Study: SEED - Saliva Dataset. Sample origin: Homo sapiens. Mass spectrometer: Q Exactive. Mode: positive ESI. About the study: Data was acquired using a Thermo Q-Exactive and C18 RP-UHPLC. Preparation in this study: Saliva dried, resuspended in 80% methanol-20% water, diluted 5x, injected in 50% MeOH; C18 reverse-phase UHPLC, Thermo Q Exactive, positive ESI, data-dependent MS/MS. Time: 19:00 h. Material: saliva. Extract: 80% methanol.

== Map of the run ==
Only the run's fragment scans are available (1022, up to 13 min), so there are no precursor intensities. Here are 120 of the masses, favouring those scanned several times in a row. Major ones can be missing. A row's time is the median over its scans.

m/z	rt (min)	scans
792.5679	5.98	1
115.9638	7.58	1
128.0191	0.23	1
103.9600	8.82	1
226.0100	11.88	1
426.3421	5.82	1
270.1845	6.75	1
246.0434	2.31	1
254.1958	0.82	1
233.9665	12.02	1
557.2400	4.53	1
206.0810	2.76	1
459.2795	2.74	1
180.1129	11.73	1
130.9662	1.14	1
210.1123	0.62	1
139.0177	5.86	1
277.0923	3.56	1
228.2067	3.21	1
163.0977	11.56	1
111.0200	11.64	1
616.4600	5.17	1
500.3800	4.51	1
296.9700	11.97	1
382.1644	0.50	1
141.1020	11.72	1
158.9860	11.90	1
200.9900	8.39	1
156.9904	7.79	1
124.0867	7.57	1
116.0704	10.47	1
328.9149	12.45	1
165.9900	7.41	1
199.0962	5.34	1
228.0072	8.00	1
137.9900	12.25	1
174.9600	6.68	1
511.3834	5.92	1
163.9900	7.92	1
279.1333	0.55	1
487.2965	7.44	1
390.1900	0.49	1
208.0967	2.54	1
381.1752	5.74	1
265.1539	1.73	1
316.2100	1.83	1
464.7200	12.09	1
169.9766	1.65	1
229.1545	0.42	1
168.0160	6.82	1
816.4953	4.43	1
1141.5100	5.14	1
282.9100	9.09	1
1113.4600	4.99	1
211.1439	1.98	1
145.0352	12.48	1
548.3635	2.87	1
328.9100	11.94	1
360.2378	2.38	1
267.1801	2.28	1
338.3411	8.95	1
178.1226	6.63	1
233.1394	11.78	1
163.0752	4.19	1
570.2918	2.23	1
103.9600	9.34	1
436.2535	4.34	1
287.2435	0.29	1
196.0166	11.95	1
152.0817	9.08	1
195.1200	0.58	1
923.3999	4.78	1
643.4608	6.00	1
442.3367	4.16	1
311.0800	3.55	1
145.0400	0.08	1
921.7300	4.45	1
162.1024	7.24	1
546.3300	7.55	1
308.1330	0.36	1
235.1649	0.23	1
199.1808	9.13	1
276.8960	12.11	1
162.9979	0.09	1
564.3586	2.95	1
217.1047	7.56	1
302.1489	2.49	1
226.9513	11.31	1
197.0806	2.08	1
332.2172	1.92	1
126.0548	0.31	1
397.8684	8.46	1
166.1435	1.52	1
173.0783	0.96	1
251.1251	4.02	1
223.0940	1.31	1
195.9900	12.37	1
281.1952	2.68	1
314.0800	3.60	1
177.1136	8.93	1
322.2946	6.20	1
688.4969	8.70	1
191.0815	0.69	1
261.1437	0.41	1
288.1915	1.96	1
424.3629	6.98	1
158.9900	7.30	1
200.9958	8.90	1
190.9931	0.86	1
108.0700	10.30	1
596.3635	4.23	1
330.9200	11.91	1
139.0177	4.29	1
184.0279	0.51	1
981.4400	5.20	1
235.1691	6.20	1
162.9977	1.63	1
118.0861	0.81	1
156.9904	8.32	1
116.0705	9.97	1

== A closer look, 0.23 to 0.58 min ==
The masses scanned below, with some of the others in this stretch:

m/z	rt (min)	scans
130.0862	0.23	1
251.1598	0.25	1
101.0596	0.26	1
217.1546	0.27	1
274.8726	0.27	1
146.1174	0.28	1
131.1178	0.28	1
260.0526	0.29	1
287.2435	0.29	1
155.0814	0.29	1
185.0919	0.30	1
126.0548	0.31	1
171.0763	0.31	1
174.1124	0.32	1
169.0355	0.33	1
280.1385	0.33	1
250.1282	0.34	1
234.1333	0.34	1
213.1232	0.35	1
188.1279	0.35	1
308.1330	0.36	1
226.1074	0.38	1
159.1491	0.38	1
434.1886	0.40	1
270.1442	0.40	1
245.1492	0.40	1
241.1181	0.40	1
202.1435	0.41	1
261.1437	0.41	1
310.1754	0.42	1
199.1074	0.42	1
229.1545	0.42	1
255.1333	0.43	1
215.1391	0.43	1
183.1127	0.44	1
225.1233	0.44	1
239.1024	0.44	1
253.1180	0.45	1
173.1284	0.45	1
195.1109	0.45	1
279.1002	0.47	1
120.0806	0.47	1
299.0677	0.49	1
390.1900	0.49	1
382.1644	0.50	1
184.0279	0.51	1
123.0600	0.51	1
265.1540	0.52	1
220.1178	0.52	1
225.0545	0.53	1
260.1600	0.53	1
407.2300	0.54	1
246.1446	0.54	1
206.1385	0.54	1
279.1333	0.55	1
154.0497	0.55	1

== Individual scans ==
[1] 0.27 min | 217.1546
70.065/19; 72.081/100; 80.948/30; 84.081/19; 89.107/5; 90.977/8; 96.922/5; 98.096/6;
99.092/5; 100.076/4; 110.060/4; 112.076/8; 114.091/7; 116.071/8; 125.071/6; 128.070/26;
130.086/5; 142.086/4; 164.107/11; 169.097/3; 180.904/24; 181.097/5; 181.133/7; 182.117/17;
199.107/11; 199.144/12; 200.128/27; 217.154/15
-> C10H21N2O3+; most likely C10H20N2O3 as [M+H]+. No structure assigned.
Assigned peaks:
m/z 70.065 C4H8N+
m/z 72.081 C4H10N+
m/z 84.081 C5H10N+
m/z 89.107 C4H13N2+
m/z 98.096 C6H12N+
m/z 99.092 C5H11N2+
m/z 100.076 C5H10NO+
m/z 112.076 C6H10NO+
m/z 114.091 C6H12NO+
m/z 116.071 C5H10NO2+
m/z 128.070 C6H10NO2+ (C4H11NO lost)
m/z 130.086 C6H12NO2+ (C4H9NO lost)
m/z 142.086 C7H12NO2+ (C3H9NO lost)
m/z 164.107 C10H14NO+ (2 H2O + NH3 lost)
m/z 181.133 C10H17N2O+ (2 H2O lost)
m/z 182.117 C10H16NO2+ (H2O + NH3 lost)
m/z 199.144 C10H19N2O2+ (H2O lost)
m/z 200.128 C10H18NO3+ (NH3 lost)
m/z 217.154 C10H21N2O3+ (precursor)

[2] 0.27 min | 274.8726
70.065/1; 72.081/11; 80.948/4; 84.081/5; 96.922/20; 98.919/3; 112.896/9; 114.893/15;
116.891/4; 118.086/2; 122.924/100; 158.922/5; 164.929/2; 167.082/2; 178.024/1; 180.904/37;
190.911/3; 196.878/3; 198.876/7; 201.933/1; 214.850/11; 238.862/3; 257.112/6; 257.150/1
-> Reads as inorganic or metal-containing ion.

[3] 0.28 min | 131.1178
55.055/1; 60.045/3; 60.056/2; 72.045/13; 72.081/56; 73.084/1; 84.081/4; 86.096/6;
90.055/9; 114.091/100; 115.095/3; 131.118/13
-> [M+H]+, C6H14N2O, CC(=O)NCCCCN, N-acetylputrescine [level 2] Isomers are not excluded. Compound class: Organic acids and derivatives / Carboximidic acids and derivatives.
Assigned peaks:
m/z 55.055 C4H7+ (C2H8N2O lost)
m/z 60.045 C2H6NO+ (C4H9N lost)
m/z 72.045 C3H6NO+ (C3H9N lost)
m/z 72.081 C4H10N+ (piece *CCCCN)
m/z 84.081 C5H10N+ (CH5NO lost)
m/z 86.096 C5H12N+ (CH3NO lost)
m/z 114.091 C6H12NO+ (NH3 lost)
m/z 131.118 C6H15N2O+ (precursor)

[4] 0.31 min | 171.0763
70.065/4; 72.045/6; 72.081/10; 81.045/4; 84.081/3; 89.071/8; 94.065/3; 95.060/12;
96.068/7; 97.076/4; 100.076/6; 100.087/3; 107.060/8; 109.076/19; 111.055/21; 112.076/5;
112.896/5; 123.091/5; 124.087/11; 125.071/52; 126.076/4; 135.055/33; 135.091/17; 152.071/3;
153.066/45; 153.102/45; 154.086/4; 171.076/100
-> C7H11N2O3+; most likely C7H10N2O3 as [M+H]+. No structure assigned.
Assigned peaks:
m/z 70.065 C4H8N+
m/z 72.045 C3H6NO+ (C4H5NO2 lost)
m/z 72.081 C4H10N+ (C3HNO3 lost)
m/z 81.045 C4H5N2+ (C3H6O3 lost)
m/z 84.081 C5H10N+ (C2HNO3 lost)
m/z 89.071 C3H9N2O+ (C4H2O2 lost)
m/z 94.065 C6H8N+ (CH3NO3 lost)
m/z 95.060 C5H7N2+ (C2H4O3 lost)
m/z 97.076 C5H9N2+ (C2H2O3 lost)
m/z 100.076 C5H10NO+ (C2HNO2 lost)
m/z 107.060 C6H7N2+ (CH2O2 + H2O lost)
m/z 109.076 C6H9N2+ (CH2O3 lost)
m/z 111.055 C5H7N2O+ (C2H4O2 lost)
m/z 112.076 C6H10NO+ (CHNO2 lost)
m/z 125.071 C6H9N2O+ (CH2O2 lost)
m/z 135.055 C7H7N2O+ (2 H2O lost)
m/z 153.066 C7H9N2O2+ (H2O lost)
m/z 171.076 C7H11N2O3+ (precursor)

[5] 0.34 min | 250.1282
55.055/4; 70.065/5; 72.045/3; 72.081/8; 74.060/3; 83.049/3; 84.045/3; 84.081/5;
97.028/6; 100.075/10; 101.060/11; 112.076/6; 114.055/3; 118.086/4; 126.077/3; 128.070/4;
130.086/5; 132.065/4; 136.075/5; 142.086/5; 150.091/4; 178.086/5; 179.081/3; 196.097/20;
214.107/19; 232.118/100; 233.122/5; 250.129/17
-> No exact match. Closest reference: a known compound, CC(CO)NC(C=O)C(O)C(O)C(O)CO ([M+H]+ 238.1285), shifted by +12.0000 (+C). So [M+H]+ of C10H19NO6. The formula is firmer than the structure.
Assigned peaks:
m/z 70.065 C4H8N+
m/z 72.045 C3H6NO+
m/z 84.045 C4H6NO+
m/z 84.081 C5H10N+
m/z 97.028 C5H5O2+
m/z 100.075 C5H10NO+
m/z 112.076 C6H10NO+
m/z 114.055 C5H8NO2+
m/z 118.086 C5H12NO2+
m/z 128.070 C6H10NO2+
m/z 130.086 C6H12NO2+
m/z 136.075 C8H10NO+
m/z 142.086 C7H12NO2+
m/z 150.091 C9H12NO+
m/z 178.086 C10H12NO2+
m/z 196.097 C10H14NO3+ (3 H2O lost)
m/z 214.107 C10H16NO4+ (2 H2O lost)
m/z 232.118 C10H18NO5+ (H2O lost)
m/z 250.129 C10H20NO6+ (precursor)

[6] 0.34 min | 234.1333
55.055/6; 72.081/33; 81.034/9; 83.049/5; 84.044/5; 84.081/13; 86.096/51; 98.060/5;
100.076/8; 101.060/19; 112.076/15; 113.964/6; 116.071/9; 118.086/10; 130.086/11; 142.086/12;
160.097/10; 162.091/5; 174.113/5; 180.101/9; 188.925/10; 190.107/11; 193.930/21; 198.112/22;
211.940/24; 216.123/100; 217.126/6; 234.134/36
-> C10H20NO5+; most likely C10H19NO5 as [M+H]+. No structure assigned.
Assigned peaks:
m/z 55.055 C4H7+
m/z 72.081 C4H10N+
m/z 81.034 C5H5O+
m/z 83.049 C5H7O+
m/z 84.044 C4H6NO+
m/z 84.081 C5H10N+
m/z 86.096 C5H12N+
m/z 98.060 C5H8NO+
m/z 100.076 C5H10NO+
m/z 101.060 C5H9O2+
m/z 112.076 C6H10NO+
m/z 116.071 C5H10NO2+
m/z 118.086 C5H12NO2+
m/z 130.086 C6H12NO2+
m/z 142.086 C7H12NO2+ (C3H8O3 lost)
m/z 160.097 C7H14NO3+ (C3H6O2 lost)
m/z 162.091 C10H12NO+
m/z 174.113 C8H16NO3+ (C2H4O2 lost)
m/z 180.101 C10H14NO2+ (3 H2O lost)
m/z 190.107 C8H16NO4+ (C2H4O lost)
m/z 198.112 C10H16NO3+ (2 H2O lost)
m/z 216.123 C10H18NO4+ (H2O lost)
m/z 234.134 C10H20NO5+ (precursor)

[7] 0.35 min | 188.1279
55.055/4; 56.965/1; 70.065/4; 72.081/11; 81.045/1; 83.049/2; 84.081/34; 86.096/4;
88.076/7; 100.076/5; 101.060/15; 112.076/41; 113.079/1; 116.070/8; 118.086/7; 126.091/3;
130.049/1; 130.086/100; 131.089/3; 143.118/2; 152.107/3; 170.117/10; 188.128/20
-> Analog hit: 1-Acetylpiperidine-4-carboxylic acid | CC(=O)N1CCC(C(=O)O)CC1 | [M+H]+ | delta +16.0313 | +CH4. So [M+H]+ of C9H17NO3. The link is tentative.
Assigned peaks:
m/z 55.055 C4H7+
m/z 72.081 C4H10N+
m/z 84.081 C5H10N+
m/z 100.076 C5H10NO+ (C4H8O2 lost)
m/z 112.076 C6H10NO+ (C3H8O2 lost)
m/z 126.091 C7H12NO+ (C2H6O2 lost)
m/z 130.086 C6H12NO2+ (C3H6O lost)
m/z 170.117 C9H16NO2+ (H2O lost)
m/z 188.128 C9H18NO3+ (precursor)

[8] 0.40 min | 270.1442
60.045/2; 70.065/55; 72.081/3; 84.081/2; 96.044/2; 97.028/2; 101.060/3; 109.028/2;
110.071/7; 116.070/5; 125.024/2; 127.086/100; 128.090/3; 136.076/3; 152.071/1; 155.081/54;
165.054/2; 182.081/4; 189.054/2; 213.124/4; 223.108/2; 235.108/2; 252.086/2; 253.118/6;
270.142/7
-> Likely Gly-Pro-Pro, NCC(=O)N1CCCC1C(=O)N1CCCC1C(=O)O or a close isomer (C12H19N3O4, [M+H]+). Likely class: Polypeptides.
Assigned peaks:
m/z 70.065 C4H8N+
m/z 110.071 C5H8N3+
m/z 116.070 C5H10NO2+
m/z 127.086 C6H11N2O+
m/z 155.081 C7H11N2O2+
m/z 182.081 C9H12NO3+ (C3H8N2O lost)
m/z 213.124 C10H17N2O3+ (C2H3NO lost)
m/z 253.118 C12H17N2O4+ (NH3 lost)
m/z 270.142 C12H20N3O4+ (precursor)

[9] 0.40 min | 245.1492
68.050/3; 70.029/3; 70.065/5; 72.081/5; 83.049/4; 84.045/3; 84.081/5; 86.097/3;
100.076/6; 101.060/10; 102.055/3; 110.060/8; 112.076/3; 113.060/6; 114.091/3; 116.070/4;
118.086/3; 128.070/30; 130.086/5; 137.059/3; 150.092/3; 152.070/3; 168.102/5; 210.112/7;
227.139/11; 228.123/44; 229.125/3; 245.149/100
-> The ion is C11H21N2O4+.
Assigned peaks:
m/z 68.050 C4H6N+
m/z 70.029 C3H4NO+
m/z 70.065 C4H8N+
m/z 72.081 C4H10N+
m/z 83.049 C5H7O+
m/z 84.045 C4H6NO+
m/z 84.081 C5H10N+
m/z 86.097 C5H12N+
m/z 100.076 C5H10NO+
m/z 101.060 C5H9O2+
m/z 102.055 C4H8NO2+
m/z 110.060 C6H8NO+
m/z 112.076 C6H10NO+
m/z 113.060 C6H9O2+
m/z 114.091 C6H12NO+
m/z 116.070 C5H10NO2+
m/z 118.086 C5H12NO2+
m/z 128.070 C6H10NO2+
m/z 130.086 C6H12NO2+
m/z 137.059 C8H9O2+
m/z 150.092 C9H12NO+
m/z 152.070 C8H10NO2+
m/z 168.102 C9H14NO2+ (C2H7NO2 lost)
m/z 210.112 C11H16NO3+ (H2O + NH3 lost)
m/z 227.139 C11H19N2O3+ (H2O lost)
m/z 228.123 C11H18NO4+ (NH3 lost)
m/z 245.149 C11H21N2O4+ (precursor)

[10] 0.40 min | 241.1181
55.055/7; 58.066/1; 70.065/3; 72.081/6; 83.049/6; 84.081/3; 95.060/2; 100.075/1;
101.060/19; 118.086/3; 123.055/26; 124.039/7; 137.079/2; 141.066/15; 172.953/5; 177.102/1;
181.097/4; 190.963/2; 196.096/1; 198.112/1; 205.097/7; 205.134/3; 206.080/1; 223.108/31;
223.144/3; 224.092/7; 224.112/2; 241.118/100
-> The ion is C11H17N2O4+.
Assigned peaks:
m/z 55.055 C4H7+
m/z 70.065 C4H8N+
m/z 72.081 C4H10N+
m/z 83.049 C5H7O+
m/z 84.081 C5H10N+
m/z 95.060 C5H7N2+
m/z 100.075 C5H10NO+
m/z 101.060 C5H9O2+
m/z 118.086 C5H12NO2+
m/z 123.055 C6H7N2O+
m/z 124.039 C6H6NO2+
m/z 141.066 C6H9N2O2+
m/z 177.102 C10H13N2O+ (CH2O2 + H2O lost)
m/z 181.097 C9H13N2O2+ (C2H4O2 lost)
m/z 205.097 C11H13N2O2+ (2 H2O lost)
m/z 223.108 C11H15N2O3+ (H2O lost)
m/z 224.092 C11H14NO4+ (NH3 lost)
m/z 241.118 C11H17N2O4+ (precursor)

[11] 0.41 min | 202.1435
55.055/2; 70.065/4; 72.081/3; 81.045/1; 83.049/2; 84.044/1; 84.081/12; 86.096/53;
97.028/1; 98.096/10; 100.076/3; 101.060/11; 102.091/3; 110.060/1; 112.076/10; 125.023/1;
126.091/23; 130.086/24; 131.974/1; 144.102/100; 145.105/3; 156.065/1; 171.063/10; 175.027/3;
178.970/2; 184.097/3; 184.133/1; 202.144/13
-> [M+H]+ of C10H19NO3; best candidate, uncertain: CC(=O)CC(C)NC(C(=O)O)C(C)C.
Assigned peaks:
m/z 84.081 C5H10N+
m/z 86.096 C5H12N+
m/z 98.096 C6H12N+
m/z 101.060 C5H9O2+
m/z 112.076 C6H10NO+ (C4H10O2 lost)
m/z 126.091 C7H12NO+ (C3H8O2 lost)
m/z 130.086 C6H12NO2+ (C4H8O lost)
m/z 144.102 C7H14NO2+ (C3H6O lost)
m/z 202.144 C10H20NO3+ (precursor)
Possible structures for C10H19NO3 [M+H]+ (probability):
CC(=O)CC(C)NC(C(=O)O)C(C)C (0.54)
none of these (0.46)

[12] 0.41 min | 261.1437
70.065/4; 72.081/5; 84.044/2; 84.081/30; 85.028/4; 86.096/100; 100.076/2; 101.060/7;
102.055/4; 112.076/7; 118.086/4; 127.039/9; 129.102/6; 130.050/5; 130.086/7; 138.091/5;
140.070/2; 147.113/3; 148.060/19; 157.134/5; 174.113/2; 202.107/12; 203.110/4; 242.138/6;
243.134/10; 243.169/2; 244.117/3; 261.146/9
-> Tentative: Leu-Glu (C11H20N2O5, [M+H]+), CC(C)CC(N)C(=O)NC(CCC(=O)O)C(=O)O, or a close isomer. Belongs to Organic acids and derivatives > Carboxylic acids and derivatives.
Assigned peaks:
m/z 70.065 C4H8N+
m/z 72.081 C4H10N+
m/z 84.044 C4H6NO+
m/z 84.081 C5H10N+
m/z 85.028 C4H5O2+
m/z 86.096 C5H12N+
m/z 100.076 C5H10NO+
m/z 102.055 C4H8NO2+
m/z 118.086 C5H12NO2+
m/z 129.102 C6H13N2O+
m/z 130.050 C5H8NO3+
m/z 130.086 C6H12NO2+
m/z 147.113 C6H15N2O2+
m/z 148.060 C5H10NO4+
m/z 243.134 C11H19N2O4+ (H2O lost)
m/z 261.146 C11H21N2O5+ (precursor)

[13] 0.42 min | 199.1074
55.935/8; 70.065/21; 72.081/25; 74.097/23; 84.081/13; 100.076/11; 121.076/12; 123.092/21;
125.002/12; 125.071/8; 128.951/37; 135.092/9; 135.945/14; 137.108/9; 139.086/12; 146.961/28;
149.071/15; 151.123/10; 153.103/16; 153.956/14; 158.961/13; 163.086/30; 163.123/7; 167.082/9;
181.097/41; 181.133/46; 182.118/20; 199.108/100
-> The ion is C9H15N2O3+.
Assigned peaks:
m/z 70.065 C4H8N+
m/z 72.081 C4H10N+
m/z 74.097 C4H12N+
m/z 84.081 C5H10N+
m/z 100.076 C5H10NO+ (C4H5NO2 lost)
m/z 121.076 C7H9N2+ (C2H6O3 lost)
m/z 123.092 C7H11N2+ (C2H4O3 lost)
m/z 125.071 C6H9N2O+ (C3H6O2 lost)
m/z 135.092 C8H11N2+ (CH2O2 + H2O lost)
m/z 137.108 C8H13N2+ (CH2O3 lost)
m/z 139.086 C7H11N2O+ (C2H4O2 lost)
m/z 149.071 C8H9N2O+
m/z 153.103 C8H13N2O+ (CH2O2 lost)
m/z 163.086 C9H11N2O+ (2 H2O lost)
m/z 167.082 C8H11N2O2+ (CH4O lost)
m/z 181.097 C9H13N2O2+ (H2O lost)
m/z 199.108 C9H15N2O3+ (precursor)

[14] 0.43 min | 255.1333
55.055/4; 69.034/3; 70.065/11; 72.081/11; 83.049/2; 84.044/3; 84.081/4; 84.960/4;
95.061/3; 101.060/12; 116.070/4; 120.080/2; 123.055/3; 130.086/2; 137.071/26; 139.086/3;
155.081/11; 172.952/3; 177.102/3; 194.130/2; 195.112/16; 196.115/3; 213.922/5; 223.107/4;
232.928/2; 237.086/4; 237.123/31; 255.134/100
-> C12H19N2O4+; most likely C12H18N2O4 as [M+H]+. No structure assigned.
Assigned peaks:
m/z 55.055 C4H7+
m/z 69.034 C4H5O+
m/z 70.065 C4H8N+
m/z 72.081 C4H10N+
m/z 83.049 C5H7O+
m/z 84.044 C4H6NO+
m/z 84.081 C5H10N+
m/z 95.061 C5H7N2+
m/z 101.060 C5H9O2+
m/z 116.070 C5H10NO2+
m/z 120.080 C8H10N+
m/z 123.055 C6H7N2O+
m/z 130.086 C6H12NO2+
m/z 137.071 C7H9N2O+
m/z 139.086 C7H11N2O+
m/z 155.081 C7H11N2O2+
m/z 177.102 C10H13N2O+ (C2H6O3 lost)
m/z 195.112 C10H15N2O2+ (C2H4O2 lost)
m/z 223.107 C11H15N2O3+ (CH4O lost)
m/z 237.123 C12H17N2O3+ (H2O lost)
m/z 255.134 C12H19N2O4+ (precursor)

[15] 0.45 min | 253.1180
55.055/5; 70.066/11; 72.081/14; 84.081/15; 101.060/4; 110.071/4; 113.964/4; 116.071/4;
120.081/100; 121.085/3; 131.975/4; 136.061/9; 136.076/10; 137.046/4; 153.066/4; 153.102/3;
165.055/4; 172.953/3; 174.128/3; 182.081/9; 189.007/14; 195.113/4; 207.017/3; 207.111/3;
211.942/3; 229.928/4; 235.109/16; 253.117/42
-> Appears at about the same time as scan 8, and the two masses fit one molecule, C12H19N3O4, as [M+H]+ there and [M+H-NH3]+ here. The ion is then C12H17N2O4+.
Assigned peaks:
m/z 55.055 C4H7+
m/z 70.066 C4H8N+
m/z 72.081 C4H10N+
m/z 84.081 C5H10N+
m/z 101.060 C5H9O2+
m/z 116.071 C5H10NO2+
m/z 120.081 C8H10N+
m/z 136.076 C8H10NO+
m/z 153.066 C7H9N2O2+
m/z 182.081 C9H12NO3+ (C3H5NO lost)
m/z 253.117 C12H17N2O4+ (precursor)
Possible structures for C12H16N2O4 [M+H]+ (probability):
H-Phe-Ser-OH, NC(Cc1ccccc1)C(=O)NC(CO)C(=O)O (0.10)
none of these (0.90)

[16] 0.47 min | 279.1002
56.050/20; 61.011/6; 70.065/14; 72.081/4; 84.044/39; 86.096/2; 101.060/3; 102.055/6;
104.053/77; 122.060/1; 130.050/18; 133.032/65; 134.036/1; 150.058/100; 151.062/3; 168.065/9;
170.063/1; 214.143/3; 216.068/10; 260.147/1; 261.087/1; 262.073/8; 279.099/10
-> gamma-Glutamylmethionine, C10H18N2O5S, [M+H]+, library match (level 2). SMILES CSCCC(NC(=O)CCC(N)C(=O)O)C(=O)O A positional isomer or stereoisomer could give the same spectrum.
Assigned peaks:
m/z 56.050 C3H6N+
m/z 61.011 C2H5S+
m/z 84.044 C4H6NO+
m/z 102.055 C4H8NO2+ (piece *CCC(N)C(=O)O)
m/z 104.053 C4H10NS+
m/z 122.060 C7H8NO+
m/z 130.050 C5H8NO3+ (piece *C(=O)CCC(N)C(=O)O)
m/z 133.032 C5H9O2S+ (piece *C(CCSC)C(=O)O)
m/z 150.058 C5H12NO2S+ (piece *NC(CCSC)C(=O)O)
m/z 168.065 C8H10NO3+
m/z 170.063 C8H12NOS+
m/z 216.068 C9H14NO3S+ (CH5NO2 lost)
m/z 262.073 C10H16NO5S+ (NH3 lost)
m/z 279.099 C10H19N2O5S+ (precursor)

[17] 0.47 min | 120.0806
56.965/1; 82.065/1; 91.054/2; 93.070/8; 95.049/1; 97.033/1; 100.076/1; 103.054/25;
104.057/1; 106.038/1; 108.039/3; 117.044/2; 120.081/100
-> The ion is C8H10N+. Possibly formed in the source.
Assigned peaks:
m/z 91.054 C7H7+ (CH3N lost)
m/z 93.070 C7H9+ (HCN lost)
m/z 103.054 C8H7+ (NH3 lost)
m/z 120.081 C8H10N+ (precursor)

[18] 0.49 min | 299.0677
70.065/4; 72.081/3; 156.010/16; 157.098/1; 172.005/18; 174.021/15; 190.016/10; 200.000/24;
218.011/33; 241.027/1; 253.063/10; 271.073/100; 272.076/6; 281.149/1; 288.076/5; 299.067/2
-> Reads as iron adduct ion (FeC11H19N2O4+).

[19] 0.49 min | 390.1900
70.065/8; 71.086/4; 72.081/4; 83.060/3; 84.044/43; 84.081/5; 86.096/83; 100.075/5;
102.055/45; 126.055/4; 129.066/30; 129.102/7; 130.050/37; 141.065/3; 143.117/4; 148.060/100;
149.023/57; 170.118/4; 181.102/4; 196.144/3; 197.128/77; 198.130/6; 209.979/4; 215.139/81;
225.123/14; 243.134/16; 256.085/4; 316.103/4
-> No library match. No confident formula. By mass alone: 148.060 C5H10NO4+, 130.050 C5H8NO3+, 129.102 C6H13N2O+, 129.066 C5H9N2O2+, 102.055 C4H8NO2+, 100.075 C5H10NO+, 86.096 C5H12N+, 84.081 C5H10N+, 84.044 C4H6NO+, 70.065 C4H8N+.

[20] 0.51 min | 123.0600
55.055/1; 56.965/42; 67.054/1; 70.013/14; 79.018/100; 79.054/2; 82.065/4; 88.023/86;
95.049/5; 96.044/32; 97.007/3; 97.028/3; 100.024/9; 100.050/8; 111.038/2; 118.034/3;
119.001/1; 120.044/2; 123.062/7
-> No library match. No confident formula. Losses from the precursor: H2O + NH3 to 88.023.

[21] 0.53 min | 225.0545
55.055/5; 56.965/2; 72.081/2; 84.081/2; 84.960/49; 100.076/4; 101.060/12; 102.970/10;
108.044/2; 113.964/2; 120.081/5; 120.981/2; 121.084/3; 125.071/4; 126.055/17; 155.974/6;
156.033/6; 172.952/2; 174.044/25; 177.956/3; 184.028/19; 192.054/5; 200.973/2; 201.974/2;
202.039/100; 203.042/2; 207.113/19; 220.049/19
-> Reads as calcium adduct ion (CaC8H13N2O3+).

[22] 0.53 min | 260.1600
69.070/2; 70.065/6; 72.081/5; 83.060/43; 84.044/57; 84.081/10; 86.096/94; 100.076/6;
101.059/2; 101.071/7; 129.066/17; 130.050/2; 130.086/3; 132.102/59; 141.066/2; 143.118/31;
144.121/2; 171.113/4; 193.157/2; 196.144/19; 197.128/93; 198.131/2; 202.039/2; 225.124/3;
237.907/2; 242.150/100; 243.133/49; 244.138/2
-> C11H22N3O4+; most likely C11H21N3O4 as [M+H]+. No structure assigned. Likely class: Carboxylic acids and derivatives.
Assigned peaks:
m/z 70.065 C4H8N+
m/z 72.081 C4H10N+
m/z 83.060 C4H7N2+
m/z 84.044 C4H6NO+
m/z 84.081 C5H10N+
m/z 86.096 C5H12N+
m/z 100.076 C5H10NO+
m/z 101.071 C4H9N2O+
m/z 129.066 C5H9N2O2+
m/z 132.102 C6H14NO2+
m/z 143.118 C7H15N2O+
m/z 196.144 C10H18N3O+ (CH2O2 + H2O lost)
m/z 197.128 C10H17N2O2+ (CH5NO2 lost)
m/z 242.150 C11H20N3O3+ (H2O lost)
m/z 243.133 C11H19N2O4+ (NH3 lost)
Possible structures for C11H21N3O4 [M+H]+ (probability):
Gln-Ile, CCC(C)C(NC(=O)C(N)CCC(N)=O)C(=O)O (0.10)
Gln-Leu, CC(C)CC(NC(=O)C(N)CCC(N)=O)C(=O)O (0.06)
none of these (0.84)

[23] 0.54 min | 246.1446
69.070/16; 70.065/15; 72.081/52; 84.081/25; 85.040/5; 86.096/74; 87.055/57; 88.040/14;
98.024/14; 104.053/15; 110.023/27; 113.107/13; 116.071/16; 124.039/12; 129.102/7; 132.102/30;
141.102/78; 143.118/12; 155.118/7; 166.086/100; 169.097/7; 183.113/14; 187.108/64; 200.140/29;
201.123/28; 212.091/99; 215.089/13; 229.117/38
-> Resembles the [M+H]+ spectrum of aspartylleucine (CC(C)CC(NC(=O)C(N)CC(=O)O)C(=O)O, m/z 247.1288); the precursor differs by +HN -O. Ion C10H20N3O4+, neutral C10H19N3O4. The link is tentative.
Assigned peaks:
m/z 69.070 C5H9+
m/z 70.065 C4H8N+
m/z 72.081 C4H10N+
m/z 84.081 C5H10N+
m/z 85.040 C3H5N2O+
m/z 86.096 C5H12N+
m/z 87.055 C3H7N2O+
m/z 88.040 C3H6NO2+
m/z 98.024 C4H4NO2+
m/z 110.023 C5H4NO2+
m/z 113.107 C6H13N2+
m/z 116.071 C5H10NO2+
m/z 124.039 C6H6NO2+
m/z 129.102 C6H13N2O+
m/z 132.102 C6H14NO2+
m/z 141.102 C7H13N2O+
m/z 143.118 C7H15N2O+
m/z 155.118 C8H15N2O+ (C2H5NO3 lost)
m/z 166.086 C9H12NO2+
m/z 169.097 C8H13N2O2+ (C2H7NO2 lost)
m/z 183.113 C9H15N2O2+ (CH5NO2 lost)
m/z 187.108 C8H15N2O3+ (C2H5NO lost)
m/z 200.140 C9H18N3O2+ (CH2O2 lost)
m/z 201.123 C9H17N2O3+ (CH3NO lost)

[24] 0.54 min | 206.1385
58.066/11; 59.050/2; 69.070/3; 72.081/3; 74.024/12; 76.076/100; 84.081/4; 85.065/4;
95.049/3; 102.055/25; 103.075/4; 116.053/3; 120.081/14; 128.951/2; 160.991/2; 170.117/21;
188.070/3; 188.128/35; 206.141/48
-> Neutral formula C9H19NO4 ([M+H]+); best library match Dexpanthenol, SMILES CC(C)(CO)C(O)C(=O)NCCCO. Belongs to Lipids and lipid-like molecules > Fatty Acyls.
Assigned peaks:
m/z 58.066 C3H8N+
m/z 59.050 C3H7O+
m/z 69.070 C5H9+
m/z 74.024 C2H4NO2+
m/z 76.076 C3H10NO+
m/z 85.065 C5H9O+
m/z 95.049 C6H7O+
m/z 102.055 C4H8NO2+ (piece *C(=O)NCCCO)
m/z 103.075 C5H11O2+ (piece *C(O)C(C)(C)CO)
m/z 170.117 C9H16NO2+ (2 H2O lost)
m/z 188.128 C9H18NO3+ (H2O lost)
m/z 206.141 C9H20NO4+ (precursor)

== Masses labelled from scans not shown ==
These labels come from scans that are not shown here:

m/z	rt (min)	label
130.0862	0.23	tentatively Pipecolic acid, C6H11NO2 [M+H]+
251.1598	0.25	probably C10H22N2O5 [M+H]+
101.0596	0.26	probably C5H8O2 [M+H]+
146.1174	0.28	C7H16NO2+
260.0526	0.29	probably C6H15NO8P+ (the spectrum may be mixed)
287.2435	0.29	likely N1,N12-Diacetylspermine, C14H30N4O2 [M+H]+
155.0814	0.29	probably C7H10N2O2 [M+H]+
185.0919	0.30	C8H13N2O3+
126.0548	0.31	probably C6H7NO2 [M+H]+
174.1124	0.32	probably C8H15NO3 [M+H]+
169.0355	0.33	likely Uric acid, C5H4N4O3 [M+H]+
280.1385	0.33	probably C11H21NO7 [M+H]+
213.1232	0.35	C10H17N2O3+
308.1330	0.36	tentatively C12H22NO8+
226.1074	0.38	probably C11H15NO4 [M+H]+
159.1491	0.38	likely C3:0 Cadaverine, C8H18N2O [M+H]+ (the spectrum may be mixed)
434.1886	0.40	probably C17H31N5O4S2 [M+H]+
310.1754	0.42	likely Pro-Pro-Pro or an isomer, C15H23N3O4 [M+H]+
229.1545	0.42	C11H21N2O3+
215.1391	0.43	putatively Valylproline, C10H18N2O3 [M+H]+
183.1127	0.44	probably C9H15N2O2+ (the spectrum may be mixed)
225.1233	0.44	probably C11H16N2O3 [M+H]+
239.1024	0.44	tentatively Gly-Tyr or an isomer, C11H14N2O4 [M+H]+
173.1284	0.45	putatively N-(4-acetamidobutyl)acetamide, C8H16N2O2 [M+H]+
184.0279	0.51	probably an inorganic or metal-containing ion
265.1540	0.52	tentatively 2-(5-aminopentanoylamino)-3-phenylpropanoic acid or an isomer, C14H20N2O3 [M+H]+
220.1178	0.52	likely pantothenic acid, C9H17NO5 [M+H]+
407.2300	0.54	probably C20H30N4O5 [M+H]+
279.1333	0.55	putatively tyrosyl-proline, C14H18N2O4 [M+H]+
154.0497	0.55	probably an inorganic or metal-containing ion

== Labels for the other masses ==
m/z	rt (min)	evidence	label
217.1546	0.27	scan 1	probably C10H20N2O3 [M+H]+
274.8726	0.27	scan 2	probably an inorganic or metal-containing ion
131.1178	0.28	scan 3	putatively N-acetylputrescine, C6H14N2O [M+H]+
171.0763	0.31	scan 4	probably C7H10N2O3 [M+H]+
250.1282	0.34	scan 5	probably C10H19NO6 [M+H]+
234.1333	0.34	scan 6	probably C10H19NO5 [M+H]+
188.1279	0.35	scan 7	probably C9H17NO3 [M+H]+
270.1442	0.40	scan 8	likely Gly-Pro-Pro or an isomer, C12H19N3O4 [M+H]+
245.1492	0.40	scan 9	C11H21N2O4+
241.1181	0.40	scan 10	C11H17N2O4+
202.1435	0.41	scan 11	tentatively CC(=O)CC(C)NC(C(=O)O)C(C)C, C10H19NO3 [M+H]+
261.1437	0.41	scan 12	tentatively Leu-Glu or an isomer, C11H20N2O5 [M+H]+
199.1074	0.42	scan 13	C9H15N2O3+
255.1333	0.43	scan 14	probably C12H18N2O4 [M+H]+
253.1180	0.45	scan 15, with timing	probably [M+H-NH3]+ of the molecule that gives 270.1442 (likely Gly-Pro-Pro or an isomer)
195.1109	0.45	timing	probably [M+Na]+ of the molecule that gives 173.1284 (putatively N-(4-acetamidobutyl)acetamide)
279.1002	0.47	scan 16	putatively gamma-Glutamylmethionine, C10H18N2O5S [M+H]+
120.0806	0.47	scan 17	C8H10N+
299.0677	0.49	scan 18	probably an iron adduct ion
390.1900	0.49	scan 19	unlabelled
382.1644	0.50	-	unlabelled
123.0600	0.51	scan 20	unlabelled
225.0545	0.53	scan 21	probably a calcium adduct ion
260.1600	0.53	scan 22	probably C11H21N3O4 [M+H]+
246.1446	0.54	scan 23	probably C10H19N3O4 [M+H]+
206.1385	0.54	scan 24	putatively Dexpanthenol, C9H19NO4 [M+H]+

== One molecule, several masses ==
- At 0.40 min, 2 masses probably come from one molecule, likely Gly-Pro-Pro or an isomer (C12H19N3O4): 270.1442 [M+H]+ and 253.1180 [M+H-NH3]+.
- At 0.45 min, 2 masses probably come from one molecule, putatively N-(4-acetamidobutyl)acetamide (C8H16N2O2): 173.1284 [M+H]+ and 195.1109 [M+Na]+.